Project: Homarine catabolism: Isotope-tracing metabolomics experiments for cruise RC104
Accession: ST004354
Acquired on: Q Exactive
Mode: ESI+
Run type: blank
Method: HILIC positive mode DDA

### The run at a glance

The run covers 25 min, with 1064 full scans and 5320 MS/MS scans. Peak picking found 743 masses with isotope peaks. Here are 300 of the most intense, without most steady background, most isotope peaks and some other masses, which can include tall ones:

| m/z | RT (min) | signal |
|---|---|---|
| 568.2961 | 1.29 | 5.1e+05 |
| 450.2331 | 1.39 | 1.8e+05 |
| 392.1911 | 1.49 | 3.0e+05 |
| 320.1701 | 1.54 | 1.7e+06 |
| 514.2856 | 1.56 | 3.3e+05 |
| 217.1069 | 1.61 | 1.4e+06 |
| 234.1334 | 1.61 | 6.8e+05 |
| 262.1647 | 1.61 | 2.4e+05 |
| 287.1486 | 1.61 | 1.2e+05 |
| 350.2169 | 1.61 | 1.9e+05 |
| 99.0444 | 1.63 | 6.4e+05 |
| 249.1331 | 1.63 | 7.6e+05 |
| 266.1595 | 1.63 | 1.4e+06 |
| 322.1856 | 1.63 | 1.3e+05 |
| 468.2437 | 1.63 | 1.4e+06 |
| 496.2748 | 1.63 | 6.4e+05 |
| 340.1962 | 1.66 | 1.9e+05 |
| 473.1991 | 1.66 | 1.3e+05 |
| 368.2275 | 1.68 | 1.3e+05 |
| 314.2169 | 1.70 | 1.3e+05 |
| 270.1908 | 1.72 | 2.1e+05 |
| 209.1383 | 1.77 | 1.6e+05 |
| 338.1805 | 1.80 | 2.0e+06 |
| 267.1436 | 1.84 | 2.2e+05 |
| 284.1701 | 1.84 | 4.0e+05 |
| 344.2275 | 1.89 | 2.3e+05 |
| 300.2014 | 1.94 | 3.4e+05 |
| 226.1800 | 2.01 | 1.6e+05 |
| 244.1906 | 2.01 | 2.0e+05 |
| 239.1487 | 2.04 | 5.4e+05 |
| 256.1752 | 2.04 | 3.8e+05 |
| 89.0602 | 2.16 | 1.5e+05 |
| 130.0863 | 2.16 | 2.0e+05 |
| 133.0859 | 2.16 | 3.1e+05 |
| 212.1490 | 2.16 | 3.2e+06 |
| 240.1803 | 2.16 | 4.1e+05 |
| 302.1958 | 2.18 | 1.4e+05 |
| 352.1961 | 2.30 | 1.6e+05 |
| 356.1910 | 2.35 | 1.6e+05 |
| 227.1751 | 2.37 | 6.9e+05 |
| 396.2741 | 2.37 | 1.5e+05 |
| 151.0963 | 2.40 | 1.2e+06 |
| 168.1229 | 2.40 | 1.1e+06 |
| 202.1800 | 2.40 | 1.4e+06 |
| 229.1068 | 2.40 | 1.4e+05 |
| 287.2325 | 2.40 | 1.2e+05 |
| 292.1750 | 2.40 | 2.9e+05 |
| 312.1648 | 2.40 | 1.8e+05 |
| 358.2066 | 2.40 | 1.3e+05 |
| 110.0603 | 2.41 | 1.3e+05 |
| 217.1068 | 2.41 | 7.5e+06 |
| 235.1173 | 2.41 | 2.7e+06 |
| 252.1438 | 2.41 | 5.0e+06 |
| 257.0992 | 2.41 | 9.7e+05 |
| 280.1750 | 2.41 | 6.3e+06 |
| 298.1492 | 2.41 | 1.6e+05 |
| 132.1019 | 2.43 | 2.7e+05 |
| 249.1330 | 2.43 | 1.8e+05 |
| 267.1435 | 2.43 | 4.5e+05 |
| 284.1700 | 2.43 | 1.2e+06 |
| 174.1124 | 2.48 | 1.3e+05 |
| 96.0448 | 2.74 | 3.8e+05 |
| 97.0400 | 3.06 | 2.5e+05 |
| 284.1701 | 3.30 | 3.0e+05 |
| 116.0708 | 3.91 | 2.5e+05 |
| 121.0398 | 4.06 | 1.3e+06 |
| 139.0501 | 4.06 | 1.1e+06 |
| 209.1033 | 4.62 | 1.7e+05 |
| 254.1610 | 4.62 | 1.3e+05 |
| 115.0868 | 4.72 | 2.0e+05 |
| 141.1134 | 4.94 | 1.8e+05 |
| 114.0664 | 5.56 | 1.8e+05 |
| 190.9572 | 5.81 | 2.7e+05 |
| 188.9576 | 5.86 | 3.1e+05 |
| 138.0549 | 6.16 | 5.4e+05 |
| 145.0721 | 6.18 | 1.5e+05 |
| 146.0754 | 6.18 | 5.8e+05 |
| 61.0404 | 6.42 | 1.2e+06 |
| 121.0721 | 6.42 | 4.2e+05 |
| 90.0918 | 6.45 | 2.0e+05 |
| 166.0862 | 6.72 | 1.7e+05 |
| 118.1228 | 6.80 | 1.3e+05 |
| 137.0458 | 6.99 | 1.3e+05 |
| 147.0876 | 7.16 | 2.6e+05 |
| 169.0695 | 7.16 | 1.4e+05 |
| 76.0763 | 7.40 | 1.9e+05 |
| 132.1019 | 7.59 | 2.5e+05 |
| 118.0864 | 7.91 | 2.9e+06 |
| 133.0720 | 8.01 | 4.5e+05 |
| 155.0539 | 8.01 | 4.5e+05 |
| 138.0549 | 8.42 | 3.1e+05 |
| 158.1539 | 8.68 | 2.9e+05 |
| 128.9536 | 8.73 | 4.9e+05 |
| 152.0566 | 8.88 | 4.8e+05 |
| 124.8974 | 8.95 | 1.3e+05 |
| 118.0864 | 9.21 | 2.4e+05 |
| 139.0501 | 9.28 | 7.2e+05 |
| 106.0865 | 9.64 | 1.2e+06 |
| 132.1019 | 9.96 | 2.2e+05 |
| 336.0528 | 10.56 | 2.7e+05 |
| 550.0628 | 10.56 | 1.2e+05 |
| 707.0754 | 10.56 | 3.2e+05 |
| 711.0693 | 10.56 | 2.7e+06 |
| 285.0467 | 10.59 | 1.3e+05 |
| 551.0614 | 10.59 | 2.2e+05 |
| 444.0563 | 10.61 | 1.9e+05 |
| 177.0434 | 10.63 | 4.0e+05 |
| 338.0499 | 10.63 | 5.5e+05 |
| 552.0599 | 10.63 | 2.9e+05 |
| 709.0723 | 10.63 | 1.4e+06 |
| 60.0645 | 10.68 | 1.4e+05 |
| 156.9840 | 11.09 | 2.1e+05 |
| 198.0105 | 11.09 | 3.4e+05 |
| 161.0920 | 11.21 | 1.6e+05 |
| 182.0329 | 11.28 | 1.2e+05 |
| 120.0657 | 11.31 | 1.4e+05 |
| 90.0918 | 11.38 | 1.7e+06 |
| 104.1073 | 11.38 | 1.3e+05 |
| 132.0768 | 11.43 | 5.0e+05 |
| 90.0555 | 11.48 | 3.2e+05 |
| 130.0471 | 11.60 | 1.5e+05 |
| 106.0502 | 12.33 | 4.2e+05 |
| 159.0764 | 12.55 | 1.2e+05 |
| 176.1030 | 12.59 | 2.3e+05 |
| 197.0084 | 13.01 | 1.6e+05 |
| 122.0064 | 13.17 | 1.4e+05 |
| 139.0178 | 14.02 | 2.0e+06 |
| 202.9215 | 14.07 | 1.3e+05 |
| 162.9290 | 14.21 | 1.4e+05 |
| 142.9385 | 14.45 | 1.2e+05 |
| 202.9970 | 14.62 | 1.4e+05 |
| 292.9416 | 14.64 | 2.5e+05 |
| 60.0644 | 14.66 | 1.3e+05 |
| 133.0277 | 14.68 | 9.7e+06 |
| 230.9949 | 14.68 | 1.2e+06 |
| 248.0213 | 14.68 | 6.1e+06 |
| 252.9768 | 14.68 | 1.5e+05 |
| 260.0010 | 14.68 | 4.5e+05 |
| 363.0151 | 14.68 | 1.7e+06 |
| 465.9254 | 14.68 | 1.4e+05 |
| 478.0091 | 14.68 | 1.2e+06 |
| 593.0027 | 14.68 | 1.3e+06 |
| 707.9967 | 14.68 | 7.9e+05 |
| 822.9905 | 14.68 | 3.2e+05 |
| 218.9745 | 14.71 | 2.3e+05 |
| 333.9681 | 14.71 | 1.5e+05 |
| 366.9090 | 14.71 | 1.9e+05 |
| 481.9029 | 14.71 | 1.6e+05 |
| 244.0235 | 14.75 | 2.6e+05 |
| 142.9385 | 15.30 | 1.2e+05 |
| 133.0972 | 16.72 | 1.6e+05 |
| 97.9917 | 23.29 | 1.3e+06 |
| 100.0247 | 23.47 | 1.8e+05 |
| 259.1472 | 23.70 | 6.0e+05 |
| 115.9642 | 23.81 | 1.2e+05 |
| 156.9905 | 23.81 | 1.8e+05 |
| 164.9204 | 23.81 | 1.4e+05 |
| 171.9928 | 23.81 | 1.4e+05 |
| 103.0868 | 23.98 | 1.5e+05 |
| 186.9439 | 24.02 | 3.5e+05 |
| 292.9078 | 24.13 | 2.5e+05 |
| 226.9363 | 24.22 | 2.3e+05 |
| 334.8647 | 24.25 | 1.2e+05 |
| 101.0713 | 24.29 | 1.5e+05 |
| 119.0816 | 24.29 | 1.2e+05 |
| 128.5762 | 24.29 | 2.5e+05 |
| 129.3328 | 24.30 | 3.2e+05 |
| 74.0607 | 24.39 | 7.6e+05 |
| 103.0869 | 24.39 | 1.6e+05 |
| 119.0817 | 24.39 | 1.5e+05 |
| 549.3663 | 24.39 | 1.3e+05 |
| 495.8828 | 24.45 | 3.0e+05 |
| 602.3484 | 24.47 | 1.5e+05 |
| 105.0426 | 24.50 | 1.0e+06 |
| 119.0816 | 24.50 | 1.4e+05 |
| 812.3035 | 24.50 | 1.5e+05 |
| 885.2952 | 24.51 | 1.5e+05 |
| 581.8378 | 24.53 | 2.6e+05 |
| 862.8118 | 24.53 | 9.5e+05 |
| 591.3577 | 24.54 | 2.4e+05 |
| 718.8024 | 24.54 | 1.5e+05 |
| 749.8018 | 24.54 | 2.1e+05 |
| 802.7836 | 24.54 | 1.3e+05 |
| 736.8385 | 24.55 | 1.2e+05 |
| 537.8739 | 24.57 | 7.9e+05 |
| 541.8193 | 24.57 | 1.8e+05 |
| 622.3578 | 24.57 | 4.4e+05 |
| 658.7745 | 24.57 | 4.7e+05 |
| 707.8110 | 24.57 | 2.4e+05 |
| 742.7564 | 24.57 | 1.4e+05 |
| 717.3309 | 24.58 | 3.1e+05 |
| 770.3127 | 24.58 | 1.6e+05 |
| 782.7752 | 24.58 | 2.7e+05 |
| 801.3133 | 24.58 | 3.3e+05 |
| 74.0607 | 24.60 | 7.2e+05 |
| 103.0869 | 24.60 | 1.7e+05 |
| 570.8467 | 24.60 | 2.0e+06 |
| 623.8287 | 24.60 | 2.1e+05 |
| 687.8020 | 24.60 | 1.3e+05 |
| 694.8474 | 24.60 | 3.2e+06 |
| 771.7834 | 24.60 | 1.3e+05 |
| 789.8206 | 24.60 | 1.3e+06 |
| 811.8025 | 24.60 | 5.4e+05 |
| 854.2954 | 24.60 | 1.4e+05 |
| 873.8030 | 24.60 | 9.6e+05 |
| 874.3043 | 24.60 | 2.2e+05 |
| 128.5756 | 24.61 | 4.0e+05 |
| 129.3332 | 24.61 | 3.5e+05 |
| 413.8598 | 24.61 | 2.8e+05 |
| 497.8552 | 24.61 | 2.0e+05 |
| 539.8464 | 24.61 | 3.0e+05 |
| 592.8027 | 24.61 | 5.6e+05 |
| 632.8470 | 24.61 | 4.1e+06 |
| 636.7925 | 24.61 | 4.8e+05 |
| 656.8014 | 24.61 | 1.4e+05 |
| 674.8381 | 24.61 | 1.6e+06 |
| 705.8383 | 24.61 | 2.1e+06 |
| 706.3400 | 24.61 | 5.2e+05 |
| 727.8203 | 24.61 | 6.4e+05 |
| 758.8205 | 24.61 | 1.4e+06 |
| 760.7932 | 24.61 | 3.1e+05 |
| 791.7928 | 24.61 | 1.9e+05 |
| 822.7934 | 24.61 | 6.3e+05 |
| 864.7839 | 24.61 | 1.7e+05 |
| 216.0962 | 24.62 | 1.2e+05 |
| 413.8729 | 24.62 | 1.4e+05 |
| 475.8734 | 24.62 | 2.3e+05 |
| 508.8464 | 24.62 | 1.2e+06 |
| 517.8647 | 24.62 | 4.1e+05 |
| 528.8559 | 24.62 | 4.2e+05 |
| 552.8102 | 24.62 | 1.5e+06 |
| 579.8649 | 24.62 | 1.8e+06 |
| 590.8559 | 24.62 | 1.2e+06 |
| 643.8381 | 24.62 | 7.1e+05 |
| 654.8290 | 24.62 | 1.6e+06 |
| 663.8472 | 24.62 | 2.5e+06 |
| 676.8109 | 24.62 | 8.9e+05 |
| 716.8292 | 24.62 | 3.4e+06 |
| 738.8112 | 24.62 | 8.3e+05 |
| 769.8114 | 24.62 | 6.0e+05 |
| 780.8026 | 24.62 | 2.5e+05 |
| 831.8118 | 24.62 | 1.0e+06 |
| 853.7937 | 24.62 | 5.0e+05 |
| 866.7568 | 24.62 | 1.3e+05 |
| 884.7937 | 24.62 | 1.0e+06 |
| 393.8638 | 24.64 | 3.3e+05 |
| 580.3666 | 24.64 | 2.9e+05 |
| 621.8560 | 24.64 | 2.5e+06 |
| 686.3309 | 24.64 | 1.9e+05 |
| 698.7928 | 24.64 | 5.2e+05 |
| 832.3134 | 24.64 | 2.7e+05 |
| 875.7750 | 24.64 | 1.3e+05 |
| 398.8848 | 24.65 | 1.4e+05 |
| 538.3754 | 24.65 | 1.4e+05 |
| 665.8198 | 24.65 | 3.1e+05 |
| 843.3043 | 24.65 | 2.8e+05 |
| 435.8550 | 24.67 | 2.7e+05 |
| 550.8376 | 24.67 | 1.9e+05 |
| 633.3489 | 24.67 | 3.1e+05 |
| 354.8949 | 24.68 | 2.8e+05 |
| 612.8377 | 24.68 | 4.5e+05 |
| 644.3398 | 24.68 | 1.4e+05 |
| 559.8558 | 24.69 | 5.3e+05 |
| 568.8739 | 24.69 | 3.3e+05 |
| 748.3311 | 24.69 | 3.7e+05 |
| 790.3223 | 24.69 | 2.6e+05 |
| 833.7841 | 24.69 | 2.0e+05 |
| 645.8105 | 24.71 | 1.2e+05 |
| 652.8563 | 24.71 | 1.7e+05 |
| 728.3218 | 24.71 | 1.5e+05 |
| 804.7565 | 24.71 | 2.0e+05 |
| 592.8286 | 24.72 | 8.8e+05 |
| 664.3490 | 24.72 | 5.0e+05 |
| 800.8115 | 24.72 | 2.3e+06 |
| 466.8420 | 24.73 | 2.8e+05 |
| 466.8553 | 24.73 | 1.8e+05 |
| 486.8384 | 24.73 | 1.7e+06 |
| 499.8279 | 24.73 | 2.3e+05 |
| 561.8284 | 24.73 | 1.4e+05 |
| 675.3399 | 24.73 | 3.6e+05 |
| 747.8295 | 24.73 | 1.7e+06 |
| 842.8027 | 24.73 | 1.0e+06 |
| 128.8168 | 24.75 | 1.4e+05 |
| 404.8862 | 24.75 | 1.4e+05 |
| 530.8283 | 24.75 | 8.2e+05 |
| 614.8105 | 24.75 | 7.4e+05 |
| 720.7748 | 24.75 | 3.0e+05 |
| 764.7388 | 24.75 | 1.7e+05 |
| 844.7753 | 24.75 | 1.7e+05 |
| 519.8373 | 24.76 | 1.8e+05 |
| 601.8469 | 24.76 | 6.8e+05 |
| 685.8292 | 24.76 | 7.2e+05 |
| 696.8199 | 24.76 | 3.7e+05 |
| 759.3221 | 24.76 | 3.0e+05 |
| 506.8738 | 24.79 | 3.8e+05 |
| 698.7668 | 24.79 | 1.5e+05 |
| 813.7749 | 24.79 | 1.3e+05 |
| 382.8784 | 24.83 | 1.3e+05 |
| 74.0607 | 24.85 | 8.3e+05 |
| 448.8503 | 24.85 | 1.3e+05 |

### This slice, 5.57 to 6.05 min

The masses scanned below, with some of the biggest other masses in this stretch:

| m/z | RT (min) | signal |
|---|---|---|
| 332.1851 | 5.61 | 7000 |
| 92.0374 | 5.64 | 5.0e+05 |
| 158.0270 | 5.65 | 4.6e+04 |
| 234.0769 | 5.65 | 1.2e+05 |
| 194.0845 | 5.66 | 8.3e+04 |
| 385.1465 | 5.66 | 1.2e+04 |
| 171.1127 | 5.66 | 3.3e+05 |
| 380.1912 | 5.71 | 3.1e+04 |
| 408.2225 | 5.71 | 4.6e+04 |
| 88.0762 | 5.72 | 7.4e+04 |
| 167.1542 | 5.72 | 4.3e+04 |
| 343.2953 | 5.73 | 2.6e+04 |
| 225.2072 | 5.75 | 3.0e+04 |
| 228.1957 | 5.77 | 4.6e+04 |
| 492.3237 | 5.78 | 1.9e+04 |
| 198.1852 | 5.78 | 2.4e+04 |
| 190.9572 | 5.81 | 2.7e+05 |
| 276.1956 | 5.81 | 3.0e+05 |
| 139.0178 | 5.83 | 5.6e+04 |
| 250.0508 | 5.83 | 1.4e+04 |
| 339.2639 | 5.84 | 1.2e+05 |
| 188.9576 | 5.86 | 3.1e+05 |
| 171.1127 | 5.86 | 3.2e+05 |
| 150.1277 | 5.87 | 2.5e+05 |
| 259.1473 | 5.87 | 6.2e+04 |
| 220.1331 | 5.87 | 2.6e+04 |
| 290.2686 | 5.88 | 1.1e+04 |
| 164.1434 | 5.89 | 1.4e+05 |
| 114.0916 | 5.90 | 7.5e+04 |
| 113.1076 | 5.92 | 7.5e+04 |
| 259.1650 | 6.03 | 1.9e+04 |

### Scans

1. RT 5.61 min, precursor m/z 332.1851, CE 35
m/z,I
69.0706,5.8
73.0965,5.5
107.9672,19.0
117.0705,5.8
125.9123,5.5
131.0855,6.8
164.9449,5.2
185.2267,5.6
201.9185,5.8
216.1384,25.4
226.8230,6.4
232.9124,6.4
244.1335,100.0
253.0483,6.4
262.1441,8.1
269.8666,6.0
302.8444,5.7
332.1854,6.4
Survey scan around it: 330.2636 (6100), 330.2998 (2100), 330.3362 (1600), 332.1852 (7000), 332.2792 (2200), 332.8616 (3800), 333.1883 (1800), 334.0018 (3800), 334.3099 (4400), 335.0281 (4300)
Best ion formula, uncertain: C19H26NO4+. This scan alone may not settle the call. Estimated probability 0.76.
Fragment ions: 332.1854 = C19H26NO4+ precursor; 262.1441 = C15H20NO3+ (C4H6O lost); 244.1335 = C15H18NO2+ (C4H8O2 lost); 216.1384 = C14H18NO+; 131.0855 = C10H11+; 117.0705 = C9H9+; 69.0706 = C5H9+

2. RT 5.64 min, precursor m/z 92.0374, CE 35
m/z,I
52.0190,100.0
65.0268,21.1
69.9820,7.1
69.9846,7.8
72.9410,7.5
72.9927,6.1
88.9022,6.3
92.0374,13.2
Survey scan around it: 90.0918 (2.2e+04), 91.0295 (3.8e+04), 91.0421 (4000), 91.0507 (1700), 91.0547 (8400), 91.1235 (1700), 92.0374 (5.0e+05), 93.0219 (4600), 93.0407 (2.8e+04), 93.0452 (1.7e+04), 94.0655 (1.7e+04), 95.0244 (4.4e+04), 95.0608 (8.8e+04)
Neutral losses: HCN to 65.0268.

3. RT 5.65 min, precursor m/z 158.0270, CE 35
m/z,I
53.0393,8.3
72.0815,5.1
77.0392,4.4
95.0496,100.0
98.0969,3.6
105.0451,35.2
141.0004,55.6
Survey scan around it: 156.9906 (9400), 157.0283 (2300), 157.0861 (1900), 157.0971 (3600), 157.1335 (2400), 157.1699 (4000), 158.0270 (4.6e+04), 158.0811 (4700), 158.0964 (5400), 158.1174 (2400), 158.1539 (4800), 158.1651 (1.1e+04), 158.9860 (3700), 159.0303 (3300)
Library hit: Benzenesulfonamide; C6H7NO2S; [M+H]+; N=S(=O)(O)c1ccccc1. Stereochemistry is not determined.
Fragment ions: 141.0004 = C6H5O2S+ (NH3 lost); 95.0496 = C6H7O+ (HNOS lost); 77.0392 = C6H5+ phenyl; 53.0393 = C4H5+

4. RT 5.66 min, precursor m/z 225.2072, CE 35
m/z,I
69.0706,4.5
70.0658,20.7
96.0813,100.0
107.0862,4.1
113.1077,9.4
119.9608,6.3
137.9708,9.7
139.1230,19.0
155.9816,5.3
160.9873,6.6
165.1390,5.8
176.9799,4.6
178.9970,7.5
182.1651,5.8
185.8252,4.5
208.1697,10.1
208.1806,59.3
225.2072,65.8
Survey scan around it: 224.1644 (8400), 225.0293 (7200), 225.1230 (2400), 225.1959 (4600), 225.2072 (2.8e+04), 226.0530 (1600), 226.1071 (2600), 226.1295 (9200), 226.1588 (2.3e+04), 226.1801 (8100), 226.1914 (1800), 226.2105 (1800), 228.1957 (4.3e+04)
Likely formula C12H24N4 ([M+H]+, ion C12H25N4+). Estimated probability 0.91.
Fragment ions: 225.2072 = C12H25N4+ precursor; 208.1806 = C12H22N3+ (NH3 lost); 182.1651 = C10H20N3+ (C2H5N lost); 165.1390 = C10H17N2+ (C2H8N2 lost); 139.1230 = C8H15N2+ (C4H10N2 lost); 113.1077 = C6H13N2+; 107.0862 = C8H11+; 96.0813 = C6H10N+; 70.0658 = C4H8N+; 69.0706 = C5H9+
Ranked candidates for C12H24N4 [M+H]+: 0.14 CC1CC2NC(C)NC3NC(C)CC(N1)C23; 0.10 5,12-dimethyl-1,4,8,11-tetrazacyclotetradeca-4,11-diene, CC1=NCCNCCC(C)=NCCNCC1; 0.04 CC1CC2NC(C)CC3NC(C)CC(N1)N32; 0.72 none of these

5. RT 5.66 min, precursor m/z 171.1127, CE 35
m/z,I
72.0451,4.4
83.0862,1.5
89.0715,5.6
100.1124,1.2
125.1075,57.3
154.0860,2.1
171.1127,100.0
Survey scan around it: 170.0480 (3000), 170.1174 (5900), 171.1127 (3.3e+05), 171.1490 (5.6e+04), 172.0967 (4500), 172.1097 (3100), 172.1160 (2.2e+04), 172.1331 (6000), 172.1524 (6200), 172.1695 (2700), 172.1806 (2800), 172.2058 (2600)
Likely formula C8H14N2O2 ([M+H]+, ion C8H15N2O2+). Estimated probability 0.85. Class: Carboxylic acids and derivatives.
Fragment ions: 171.1127 = C8H15N2O2+ precursor; 125.1075 = C7H13N2+ (CH2O2 lost); 89.0715 = C3H9N2O+ (C5H6O lost); 72.0451 = C3H6NO+ (C5H9NO lost)

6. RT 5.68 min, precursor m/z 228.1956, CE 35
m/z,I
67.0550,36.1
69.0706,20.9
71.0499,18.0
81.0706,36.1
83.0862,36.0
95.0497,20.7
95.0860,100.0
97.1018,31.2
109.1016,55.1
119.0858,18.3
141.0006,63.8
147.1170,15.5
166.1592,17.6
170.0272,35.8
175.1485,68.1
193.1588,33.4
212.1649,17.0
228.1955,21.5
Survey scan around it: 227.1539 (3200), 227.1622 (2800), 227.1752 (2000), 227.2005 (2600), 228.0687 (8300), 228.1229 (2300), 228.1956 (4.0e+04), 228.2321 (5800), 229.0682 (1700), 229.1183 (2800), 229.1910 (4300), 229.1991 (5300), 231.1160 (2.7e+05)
Likely formula C13H25NO2 ([M+H]+, ion C13H26NO2+). Estimated probability 0.73.
Fragment ions: 228.1955 = C13H26NO2+ precursor; 212.1649 = C12H22NO2+ (CH4 lost); 193.1588 = C13H21O+ (H2O + NH3 lost); 175.1485 = C13H19+ (2 H2O + NH3 lost); 166.1592 = C11H20N+ (C2H6O2 lost); 147.1170 = C11H15+; 119.0858 = C9H11+; 109.1016 = C8H13+; 97.1018 = C7H13+; 95.0860 = C7H11+; 95.0497 = C6H7O+; 83.0862 = C6H11+; 81.0706 = C6H9+; 71.0499 = C4H7O+; 69.0706 = C5H9+; 67.0550 = C5H7+
Ranked candidates for C13H25NO2 [M+H]+: 0.33 13-aminotridec-8-enoic acid, NCCCCC=CCCCCCCC(=O)O; 0.67 none of these

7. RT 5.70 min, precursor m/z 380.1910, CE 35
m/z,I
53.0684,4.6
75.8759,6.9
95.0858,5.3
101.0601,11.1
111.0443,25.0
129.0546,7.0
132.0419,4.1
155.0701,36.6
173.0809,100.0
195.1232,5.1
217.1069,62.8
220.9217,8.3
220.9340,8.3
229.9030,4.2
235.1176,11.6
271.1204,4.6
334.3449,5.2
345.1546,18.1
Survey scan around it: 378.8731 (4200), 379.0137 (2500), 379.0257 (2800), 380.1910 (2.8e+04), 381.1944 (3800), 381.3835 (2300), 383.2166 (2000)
Tentatively O=C(O)CCCCC(=O)OCCOCCOC(=O)CCCCC(=O)O (C16H26O9, [M+NH4]+). Estimated probability 0.54.
Fragment ions: 345.1546 = C16H25O8+ (H2O + NH3 lost); 235.1176 = C10H19O6+; 217.1069 = C10H17O5+; 195.1232 = C8H19O5+; 173.0809 = C8H13O4+; 155.0701 = C8H11O3+; 129.0546 = C6H9O3+; 111.0443 = C6H7O2+; 101.0601 = C5H9O2+; 95.0858 = C7H11+
Ranked candidates for C16H26O9 [M+NH4]+: 0.54 O=C(O)CCCCC(=O)OCCOCCOC(=O)CCCCC(=O)O; 0.46 none of these

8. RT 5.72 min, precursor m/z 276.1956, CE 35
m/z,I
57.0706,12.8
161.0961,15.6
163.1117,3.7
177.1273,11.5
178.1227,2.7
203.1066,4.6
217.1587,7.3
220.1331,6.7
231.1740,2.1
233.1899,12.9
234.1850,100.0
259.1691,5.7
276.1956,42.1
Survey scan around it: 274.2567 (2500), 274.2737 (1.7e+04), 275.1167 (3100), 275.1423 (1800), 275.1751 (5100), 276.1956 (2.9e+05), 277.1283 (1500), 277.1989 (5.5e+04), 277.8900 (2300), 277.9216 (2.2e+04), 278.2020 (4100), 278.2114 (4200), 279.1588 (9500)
Composition C17H26NO2+; not identified further. Estimated probability 0.93.
Fragment ions: 276.1956 = C17H26NO2+ precursor; 259.1691 = C17H23O2+ (NH3 lost); 234.1850 = C15H24NO+ (C2H2O lost); 233.1899 = C16H25O+ (HNCO lost); 220.1331 = C13H18NO2+ (C4H8 lost); 217.1587 = C15H21O+ (C2H5NO lost); 203.1066 = C13H15O2+ (C4H11N lost); 177.1273 = C12H17O+ (C5H9NO lost); 161.0961 = C11H13O+; 57.0706 = C4H9+
Ranked candidates for C17H25NO2 [M+H]+: 0.10 CC(C)(C)c1cc(C2CC(=O)N2)cc(C(C)(C)C)c1O (in silico); 0.03 3-(3,5-ditert-butyl-2-hydroxyphenyl)prop-2-enamide, CC(C)(C)c1cc(C=CC(N)=O)c(O)c(C(C)(C)C)c1; 0.87 none of these

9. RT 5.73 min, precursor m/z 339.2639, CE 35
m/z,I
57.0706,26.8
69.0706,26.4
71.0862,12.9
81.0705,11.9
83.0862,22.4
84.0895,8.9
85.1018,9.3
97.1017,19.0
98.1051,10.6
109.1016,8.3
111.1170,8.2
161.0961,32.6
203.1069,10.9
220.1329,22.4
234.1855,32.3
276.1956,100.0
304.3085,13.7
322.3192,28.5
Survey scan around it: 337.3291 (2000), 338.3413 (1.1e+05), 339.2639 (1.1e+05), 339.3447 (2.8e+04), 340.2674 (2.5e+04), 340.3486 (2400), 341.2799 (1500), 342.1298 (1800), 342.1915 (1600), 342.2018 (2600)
Small ions: 161.0961 C11H13O+, 111.1170 C8H15+, 109.1016 C8H13+, 97.1017 C7H13+, 85.1018 C6H13+, 83.0862 C6H11+, 81.0705 C6H9+, 71.0862 C5H11+.

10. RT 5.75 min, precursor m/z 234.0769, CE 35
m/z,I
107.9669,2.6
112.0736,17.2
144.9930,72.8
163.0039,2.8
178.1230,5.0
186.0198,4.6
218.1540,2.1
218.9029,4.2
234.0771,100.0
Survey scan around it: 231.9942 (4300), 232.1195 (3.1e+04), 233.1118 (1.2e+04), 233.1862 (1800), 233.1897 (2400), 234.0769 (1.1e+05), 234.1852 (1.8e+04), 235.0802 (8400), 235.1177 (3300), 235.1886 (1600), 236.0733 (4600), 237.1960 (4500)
Tentatively C[N+](C)(CCO)CCCS(=O)(=O)[O-] (C7H17NO4S, [M+Na]+). Estimated probability 0.54. Class: Organic sulfonic acids and derivatives.
Fragment ions: 234.0771 = C7H17NNaO4S+ precursor; 144.9930 = C3H6NaO3S+ (C4H11NO lost); 112.0736 = C4H11NNaO+
Ranked candidates for C7H17NO4S [M+Na]+: 0.54 C[N+](C)(CCO)CCCS(=O)(=O)[O-]; 0.46 none of these

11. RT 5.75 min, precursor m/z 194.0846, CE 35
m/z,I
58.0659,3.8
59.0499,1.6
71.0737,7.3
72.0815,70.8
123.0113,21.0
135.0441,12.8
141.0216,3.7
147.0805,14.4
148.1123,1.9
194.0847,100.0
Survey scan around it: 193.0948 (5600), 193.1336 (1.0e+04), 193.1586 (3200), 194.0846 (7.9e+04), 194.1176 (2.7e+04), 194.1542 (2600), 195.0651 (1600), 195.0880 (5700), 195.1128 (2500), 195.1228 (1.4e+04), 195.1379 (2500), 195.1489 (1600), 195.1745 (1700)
Best ion formula, uncertain: C7H16NO3S+. Estimated probability 0.77.
Fragment ions: 194.0847 = C7H16NO3S+ precursor; 123.0113 = C3H7O3S+ (C4H9N lost); 72.0815 = C4H10N+; 58.0659 = C3H8N+

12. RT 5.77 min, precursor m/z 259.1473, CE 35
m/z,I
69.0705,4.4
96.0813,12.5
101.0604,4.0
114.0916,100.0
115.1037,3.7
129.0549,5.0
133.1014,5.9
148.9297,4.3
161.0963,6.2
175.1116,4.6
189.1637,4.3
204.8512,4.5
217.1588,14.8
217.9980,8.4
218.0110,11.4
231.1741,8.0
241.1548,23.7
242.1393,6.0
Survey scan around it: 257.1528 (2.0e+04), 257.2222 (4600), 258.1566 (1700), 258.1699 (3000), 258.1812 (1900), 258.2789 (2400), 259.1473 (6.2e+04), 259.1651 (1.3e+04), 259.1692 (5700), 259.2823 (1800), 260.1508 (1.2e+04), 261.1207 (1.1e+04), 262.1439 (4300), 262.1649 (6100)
Formula candidates: C12H23N2O2S+ 0.34. Small ions: 133.1014 C10H13+, 114.0916 C6H12NO+, 96.0813 C6H10N+.

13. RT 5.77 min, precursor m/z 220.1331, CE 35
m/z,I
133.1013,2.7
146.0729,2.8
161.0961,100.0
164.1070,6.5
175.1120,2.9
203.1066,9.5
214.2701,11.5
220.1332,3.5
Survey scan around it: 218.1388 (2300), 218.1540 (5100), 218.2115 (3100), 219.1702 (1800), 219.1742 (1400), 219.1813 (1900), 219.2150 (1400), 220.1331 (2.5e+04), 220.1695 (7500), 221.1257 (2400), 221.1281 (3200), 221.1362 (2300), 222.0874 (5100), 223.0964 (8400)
Composition C13H18NO2+; not identified further. Estimated probability 0.98.
Fragment ions: 220.1332 = C13H18NO2+ precursor; 203.1066 = C13H15O2+ (NH3 lost); 164.1070 = C10H14NO+ (C3H4O lost); 161.0961 = C11H13O+ (C2H5NO lost)

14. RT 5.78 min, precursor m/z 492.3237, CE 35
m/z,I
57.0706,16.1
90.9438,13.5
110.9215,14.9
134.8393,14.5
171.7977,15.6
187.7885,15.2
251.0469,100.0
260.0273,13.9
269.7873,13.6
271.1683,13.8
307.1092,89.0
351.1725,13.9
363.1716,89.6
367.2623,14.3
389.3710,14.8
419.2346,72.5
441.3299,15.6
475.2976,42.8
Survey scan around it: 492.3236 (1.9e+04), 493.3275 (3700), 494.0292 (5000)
Likely formula C28H43O4P ([M+NH4]+, ion C28H47NO4P+).

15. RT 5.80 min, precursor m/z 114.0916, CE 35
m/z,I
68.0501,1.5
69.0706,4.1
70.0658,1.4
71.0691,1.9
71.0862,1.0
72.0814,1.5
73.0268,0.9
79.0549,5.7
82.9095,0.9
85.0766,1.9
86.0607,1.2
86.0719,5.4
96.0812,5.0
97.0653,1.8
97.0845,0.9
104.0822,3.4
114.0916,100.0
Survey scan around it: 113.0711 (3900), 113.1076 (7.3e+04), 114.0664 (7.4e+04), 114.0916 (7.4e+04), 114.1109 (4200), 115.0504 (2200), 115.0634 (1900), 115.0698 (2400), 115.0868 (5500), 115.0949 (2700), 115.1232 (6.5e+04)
Likely formula C6H11NO ([M+H]+, ion C6H12NO+). Estimated probability 0.81. The spectrum may be mixed.
Fragment ions: 114.0916 = C6H12NO+ precursor; 97.0653 = C6H9O+ (NH3 lost); 96.0812 = C6H10N+ (H2O lost); 86.0607 = C4H8NO+ (C2H4 lost); 79.0549 = C6H7+ (H2O + NH3 lost); 72.0814 = C4H10N+ (C2H2O lost); 71.0862 = C5H11+ (HNCO lost); 70.0658 = C4H8N+ (C2H4O lost); 69.0706 = C5H9+ (CH3NO lost); 68.0501 = C4H6N+ (C2H6O lost)
Ranked candidates for C6H11NO [M+H]+: 0.20 Caprolactam, OC1=NCCCCC1; 0.80 none of these

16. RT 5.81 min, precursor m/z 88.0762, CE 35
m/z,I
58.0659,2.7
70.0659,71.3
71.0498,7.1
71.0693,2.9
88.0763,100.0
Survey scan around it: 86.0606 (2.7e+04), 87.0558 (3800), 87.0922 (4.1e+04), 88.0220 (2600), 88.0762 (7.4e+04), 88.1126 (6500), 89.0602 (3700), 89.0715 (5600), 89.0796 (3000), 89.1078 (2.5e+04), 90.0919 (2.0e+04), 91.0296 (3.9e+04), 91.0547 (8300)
Composition C4H10NO+; not identified further. Estimated probability 0.91.
Fragment ions: 88.0763 = C4H10NO+ precursor; 71.0498 = C4H7O+ (NH3 lost); 70.0659 = C4H8N+ (H2O lost)
Ranked candidates for C4H9NO [M+H]+: 0.07 3-methylazetidin-2-ol, CC1CNC1O; 0.07 3-aminobut-3-en-2-ol, C=C(N)C(C)O; 0.06 2-(1-Aziridinyl)ethanol, OCCN1CC1; 0.04 2-aminobut-3-en-2-ol, C=CC(C)(N)O; 0.76 none of these

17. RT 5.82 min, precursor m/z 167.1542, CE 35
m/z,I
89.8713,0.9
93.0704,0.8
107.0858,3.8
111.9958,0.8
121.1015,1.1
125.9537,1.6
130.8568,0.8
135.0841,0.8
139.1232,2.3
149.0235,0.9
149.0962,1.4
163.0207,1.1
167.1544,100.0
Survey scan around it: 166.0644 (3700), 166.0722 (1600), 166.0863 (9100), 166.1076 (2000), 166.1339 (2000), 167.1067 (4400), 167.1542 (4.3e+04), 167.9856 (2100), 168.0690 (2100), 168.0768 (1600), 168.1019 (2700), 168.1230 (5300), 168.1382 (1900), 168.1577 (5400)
Best ion formula, uncertain: C10H19N2+.

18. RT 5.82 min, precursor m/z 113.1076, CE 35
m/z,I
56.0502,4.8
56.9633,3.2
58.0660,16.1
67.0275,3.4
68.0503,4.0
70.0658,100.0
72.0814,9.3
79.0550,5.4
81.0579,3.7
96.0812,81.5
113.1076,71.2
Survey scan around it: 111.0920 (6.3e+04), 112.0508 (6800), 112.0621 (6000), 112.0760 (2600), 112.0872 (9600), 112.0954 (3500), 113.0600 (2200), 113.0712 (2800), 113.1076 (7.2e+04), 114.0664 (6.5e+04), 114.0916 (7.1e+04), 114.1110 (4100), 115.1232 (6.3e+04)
Likely formula C6H12N2 ([M+H]+, ion C6H13N2+). Estimated probability 0.96.
Fragment ions: 113.1076 = C6H13N2+ precursor; 96.0812 = C6H10N+ (NH3 lost); 72.0814 = C4H10N+ (C2H3N lost); 70.0658 = C4H8N+ (C2H5N lost); 58.0660 = C3H8N+ (C3H5N lost); 56.0502 = C3H6N+ (C3H7N lost)

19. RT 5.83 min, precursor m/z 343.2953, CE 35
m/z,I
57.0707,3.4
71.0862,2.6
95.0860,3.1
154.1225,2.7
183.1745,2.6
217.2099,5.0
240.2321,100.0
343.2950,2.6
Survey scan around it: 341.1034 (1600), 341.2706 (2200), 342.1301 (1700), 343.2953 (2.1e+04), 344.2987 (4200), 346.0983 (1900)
Composition C19H39N2O3+; not identified further. Estimated probability 1.00. Class: Carboxylic acids and derivatives.
Fragment ions: 343.2950 = C19H39N2O3+ precursor; 240.2321 = C15H30NO+

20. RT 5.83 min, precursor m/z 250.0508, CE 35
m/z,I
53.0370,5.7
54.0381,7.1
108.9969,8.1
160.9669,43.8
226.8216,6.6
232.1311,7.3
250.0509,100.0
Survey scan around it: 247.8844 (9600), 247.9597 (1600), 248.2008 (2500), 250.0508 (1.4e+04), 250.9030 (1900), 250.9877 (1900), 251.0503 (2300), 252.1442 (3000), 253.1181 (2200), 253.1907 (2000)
Composition C7H17KNO4S+; not identified further. Another ion of the same compound would help confirm this. Estimated probability 0.91.
Fragment ions: 250.0509 = C7H17KNO4S+ precursor; 160.9669 = C3H6KO3S+ (C4H11NO lost)

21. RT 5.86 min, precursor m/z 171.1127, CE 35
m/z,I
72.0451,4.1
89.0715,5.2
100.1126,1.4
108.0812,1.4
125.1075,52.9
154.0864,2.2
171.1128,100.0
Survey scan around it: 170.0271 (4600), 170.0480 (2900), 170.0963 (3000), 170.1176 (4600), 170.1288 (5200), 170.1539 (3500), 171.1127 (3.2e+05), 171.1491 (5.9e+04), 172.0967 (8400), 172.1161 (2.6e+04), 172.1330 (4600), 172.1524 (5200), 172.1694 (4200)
Likely formula C8H14N2O2 ([M+H]+, ion C8H15N2O2+). Estimated probability 0.85.
Fragment ions: 171.1128 = C8H15N2O2+ precursor; 154.0864 = C8H12NO2+ (NH3 lost); 125.1075 = C7H13N2+ (CH2O2 lost); 89.0715 = C3H9N2O+ (C5H6O lost); 72.0451 = C3H6NO+ (C5H9NO lost)

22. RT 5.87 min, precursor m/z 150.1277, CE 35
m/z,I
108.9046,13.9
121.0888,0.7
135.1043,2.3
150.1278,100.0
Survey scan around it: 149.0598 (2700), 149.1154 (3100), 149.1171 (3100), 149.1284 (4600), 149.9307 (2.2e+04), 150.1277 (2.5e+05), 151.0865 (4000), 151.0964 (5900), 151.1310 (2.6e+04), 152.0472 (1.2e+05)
Best ion formula, uncertain: C10H16N+.

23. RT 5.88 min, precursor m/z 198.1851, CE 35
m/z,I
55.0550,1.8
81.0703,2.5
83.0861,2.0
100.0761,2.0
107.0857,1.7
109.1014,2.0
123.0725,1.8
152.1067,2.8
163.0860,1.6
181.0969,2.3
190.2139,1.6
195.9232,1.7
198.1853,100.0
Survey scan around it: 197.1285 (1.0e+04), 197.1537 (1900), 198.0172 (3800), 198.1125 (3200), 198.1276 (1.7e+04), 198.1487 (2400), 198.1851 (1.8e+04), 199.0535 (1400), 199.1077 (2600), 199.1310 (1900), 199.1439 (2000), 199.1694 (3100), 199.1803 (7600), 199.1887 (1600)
Best ion formula, uncertain: C12H24NO+. Estimated probability 0.81. The spectrum may be mixed.
Fragment ions: 198.1853 = C12H24NO+ precursor; 109.1014 = C8H13+ (C4H11NO lost); 107.0857 = C8H11+; 100.0761 = C5H10NO+ (C7H14 lost); 83.0861 = C6H11+; 81.0703 = C6H9+; 55.0550 = C4H7+
Ranked candidates for C12H23NO [M+H]+: 0.12 N-(4-cyclohexylcyclohexyl)hydroxylamine, ONC1CCC(C2CCCCC2)CC1; 0.05 CN1C(CCCO)CC2CCCCC21; 0.83 none of these

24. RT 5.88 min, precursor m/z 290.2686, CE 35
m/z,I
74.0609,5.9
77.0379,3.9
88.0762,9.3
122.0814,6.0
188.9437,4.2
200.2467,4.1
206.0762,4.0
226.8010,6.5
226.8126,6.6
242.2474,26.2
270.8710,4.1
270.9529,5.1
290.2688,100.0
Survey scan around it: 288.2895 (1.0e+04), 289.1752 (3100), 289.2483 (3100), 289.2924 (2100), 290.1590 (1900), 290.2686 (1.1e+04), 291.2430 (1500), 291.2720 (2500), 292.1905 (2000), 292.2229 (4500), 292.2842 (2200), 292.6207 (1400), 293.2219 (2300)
Best ion formula, uncertain: C16H36NO3+.

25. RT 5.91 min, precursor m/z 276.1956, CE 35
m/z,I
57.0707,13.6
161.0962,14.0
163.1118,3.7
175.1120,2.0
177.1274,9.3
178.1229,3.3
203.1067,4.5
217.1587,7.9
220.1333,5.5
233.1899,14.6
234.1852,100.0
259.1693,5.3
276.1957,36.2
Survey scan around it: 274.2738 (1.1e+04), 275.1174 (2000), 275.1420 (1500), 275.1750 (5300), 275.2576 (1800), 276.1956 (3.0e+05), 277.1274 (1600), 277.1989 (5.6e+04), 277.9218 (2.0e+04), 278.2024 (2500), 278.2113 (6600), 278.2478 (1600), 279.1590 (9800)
Composition C17H26NO2+; not identified further. Estimated probability 0.93.
Fragment ions: 276.1957 = C17H26NO2+ precursor; 259.1693 = C17H23O2+ (NH3 lost); 234.1852 = C15H24NO+ (C2H2O lost); 233.1899 = C16H25O+ (HNCO lost); 220.1333 = C13H18NO2+ (C4H8 lost); 217.1587 = C15H21O+ (C2H5NO lost); 203.1067 = C13H15O2+ (C4H11N lost); 177.1274 = C12H17O+ (C5H9NO lost); 161.0962 = C11H13O+; 57.0707 = C4H9+
Ranked candidates for C17H25NO2 [M+H]+: 0.10 CC(C)(C)c1cc(C2CC(=O)N2)cc(C(C)(C)C)c1O (in silico); 0.03 3-(3,5-ditert-butyl-2-hydroxyphenyl)prop-2-enamide, CC(C)(C)c1cc(C=CC(N)=O)c(O)c(C(C)(C)C)c1; 0.87 none of these

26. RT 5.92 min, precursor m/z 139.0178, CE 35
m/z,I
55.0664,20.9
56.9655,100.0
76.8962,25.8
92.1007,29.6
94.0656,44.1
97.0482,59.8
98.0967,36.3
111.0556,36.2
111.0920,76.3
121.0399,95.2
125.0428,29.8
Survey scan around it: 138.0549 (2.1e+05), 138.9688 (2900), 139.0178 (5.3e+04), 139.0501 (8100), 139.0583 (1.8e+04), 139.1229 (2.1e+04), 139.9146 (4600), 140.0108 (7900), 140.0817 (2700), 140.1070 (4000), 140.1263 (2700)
Not annotated. The spectrum may be mixed.

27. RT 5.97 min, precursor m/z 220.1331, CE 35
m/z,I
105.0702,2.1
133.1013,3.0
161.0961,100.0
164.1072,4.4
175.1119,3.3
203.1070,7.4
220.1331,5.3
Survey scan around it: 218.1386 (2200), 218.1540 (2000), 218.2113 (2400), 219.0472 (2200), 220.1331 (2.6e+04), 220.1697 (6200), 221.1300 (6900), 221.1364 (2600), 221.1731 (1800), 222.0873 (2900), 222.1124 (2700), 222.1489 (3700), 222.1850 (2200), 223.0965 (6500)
Composition C13H18NO2+; not identified further. Estimated probability 0.98.
Fragment ions: 220.1331 = C13H18NO2+ precursor; 203.1070 = C13H15O2+ (NH3 lost); 164.1072 = C10H14NO+ (C3H4O lost); 161.0961 = C11H13O+ (C2H5NO lost)

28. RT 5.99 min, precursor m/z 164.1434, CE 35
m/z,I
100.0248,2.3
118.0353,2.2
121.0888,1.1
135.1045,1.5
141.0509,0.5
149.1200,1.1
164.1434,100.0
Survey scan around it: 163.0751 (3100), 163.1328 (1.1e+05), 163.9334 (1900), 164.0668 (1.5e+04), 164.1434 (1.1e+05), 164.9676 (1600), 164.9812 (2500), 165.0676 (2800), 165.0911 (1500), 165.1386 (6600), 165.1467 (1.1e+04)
Best ion formula, uncertain: C11H18N+.

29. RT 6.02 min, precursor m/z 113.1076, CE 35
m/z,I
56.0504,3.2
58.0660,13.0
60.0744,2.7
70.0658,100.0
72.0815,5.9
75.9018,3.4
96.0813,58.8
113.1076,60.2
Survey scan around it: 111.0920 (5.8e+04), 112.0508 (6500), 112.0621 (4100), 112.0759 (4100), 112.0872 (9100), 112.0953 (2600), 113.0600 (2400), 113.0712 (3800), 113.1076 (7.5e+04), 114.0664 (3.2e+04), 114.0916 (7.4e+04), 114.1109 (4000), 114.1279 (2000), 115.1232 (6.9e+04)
Likely formula C6H12N2 ([M+H]+, ion C6H13N2+). Estimated probability 0.96.
Fragment ions: 113.1076 = C6H13N2+ precursor; 96.0813 = C6H10N+ (NH3 lost); 72.0815 = C4H10N+ (C2H3N lost); 70.0658 = C4H8N+ (C2H5N lost); 58.0660 = C3H8N+ (C3H5N lost)

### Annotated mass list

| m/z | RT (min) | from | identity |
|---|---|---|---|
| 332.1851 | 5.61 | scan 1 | tentatively C19H26NO4+ |
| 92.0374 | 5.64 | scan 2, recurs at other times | not assigned (perhaps background, or a peak's tail) |
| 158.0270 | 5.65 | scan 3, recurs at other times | putatively Benzenesulfonamide, C6H7NO2S [M+H]+ (perhaps background, or a peak's tail) |
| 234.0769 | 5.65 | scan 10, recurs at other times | tentatively C[N+](C)(CCO)CCCS(=O)(=O)[O-], C7H17NO4S [M+Na]+, usually a lab contaminant (perhaps background, or a peak's tail) |
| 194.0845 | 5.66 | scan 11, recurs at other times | tentatively C7H16NO3S+ (perhaps background, or a peak's tail) |
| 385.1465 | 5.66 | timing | probably [M+Na]+ of the molecule that gives 380.1912 (tentatively O=C(O)CCCCC(=O)OCCOCCOC(=O)CCCCC(=O)O), usually a lab contaminant |
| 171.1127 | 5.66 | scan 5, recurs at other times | probably C8H14N2O2 [M+H]+ (perhaps background, or a peak's tail) |
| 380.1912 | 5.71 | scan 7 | tentatively O=C(O)CCCCC(=O)OCCOCCOC(=O)CCCCC(=O)O, C16H26O9 [M+NH4]+, usually a lab contaminant |
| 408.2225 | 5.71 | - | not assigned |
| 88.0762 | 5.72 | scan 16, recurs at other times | C4H10NO+ (perhaps background, or a peak's tail) |
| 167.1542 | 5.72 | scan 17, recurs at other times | tentatively C10H19N2+ (perhaps background, or a peak's tail) |
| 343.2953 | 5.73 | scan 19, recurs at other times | C19H39N2O3+ (perhaps background, or a peak's tail) |
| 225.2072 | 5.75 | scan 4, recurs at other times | probably C12H24N4 [M+H]+ (perhaps background, or a peak's tail) |
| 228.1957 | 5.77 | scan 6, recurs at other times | probably C13H25NO2 [M+H]+ (perhaps background, or a peak's tail) |
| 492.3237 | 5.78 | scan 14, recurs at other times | probably C28H43O4P [M+NH4]+ (perhaps background, or a peak's tail) |
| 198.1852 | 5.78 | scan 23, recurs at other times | tentatively C12H24NO+ (the spectrum may be mixed) (perhaps background, or a peak's tail) |
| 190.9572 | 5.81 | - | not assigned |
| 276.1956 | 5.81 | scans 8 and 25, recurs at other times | C17H26NO2+ (perhaps background, or a peak's tail) |
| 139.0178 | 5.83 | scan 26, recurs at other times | not assigned (perhaps background, or a peak's tail) |
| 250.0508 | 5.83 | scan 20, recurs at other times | probably C7H17KNO4S+ (perhaps background, or a peak's tail) |
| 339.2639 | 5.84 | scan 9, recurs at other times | not assigned (perhaps background, or a peak's tail) |
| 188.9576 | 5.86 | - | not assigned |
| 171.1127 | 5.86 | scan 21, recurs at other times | probably C8H14N2O2 [M+H]+ (perhaps background, or a peak's tail) |
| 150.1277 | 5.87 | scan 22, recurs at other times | tentatively C10H16N+ (perhaps background, or a peak's tail) |
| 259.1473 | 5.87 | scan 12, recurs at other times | not assigned (perhaps background, or a peak's tail) |
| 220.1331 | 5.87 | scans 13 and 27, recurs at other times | C13H18NO2+ (perhaps background, or a peak's tail) |
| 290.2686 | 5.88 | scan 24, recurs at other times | tentatively C16H36NO3+ (perhaps background, or a peak's tail) |
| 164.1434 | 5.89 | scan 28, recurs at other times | tentatively C11H18N+ (perhaps background, or a peak's tail) |
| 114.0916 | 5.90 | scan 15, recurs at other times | probably C6H11NO [M+H]+ (the spectrum may be mixed) (perhaps background, or a peak's tail) |
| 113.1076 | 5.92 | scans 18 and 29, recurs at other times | probably C6H12N2 [M+H]+ (perhaps background, or a peak's tail) |
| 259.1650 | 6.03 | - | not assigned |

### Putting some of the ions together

- At 5.71 min, 2 masses probably come from one molecule, tentatively O=C(O)CCCCC(=O)OCCOCCOC(=O)CCCCC(=O)O (C16H26O9), usually a lab contaminant: 380.1912 [M+NH4]+ and 385.1465 [M+Na]+.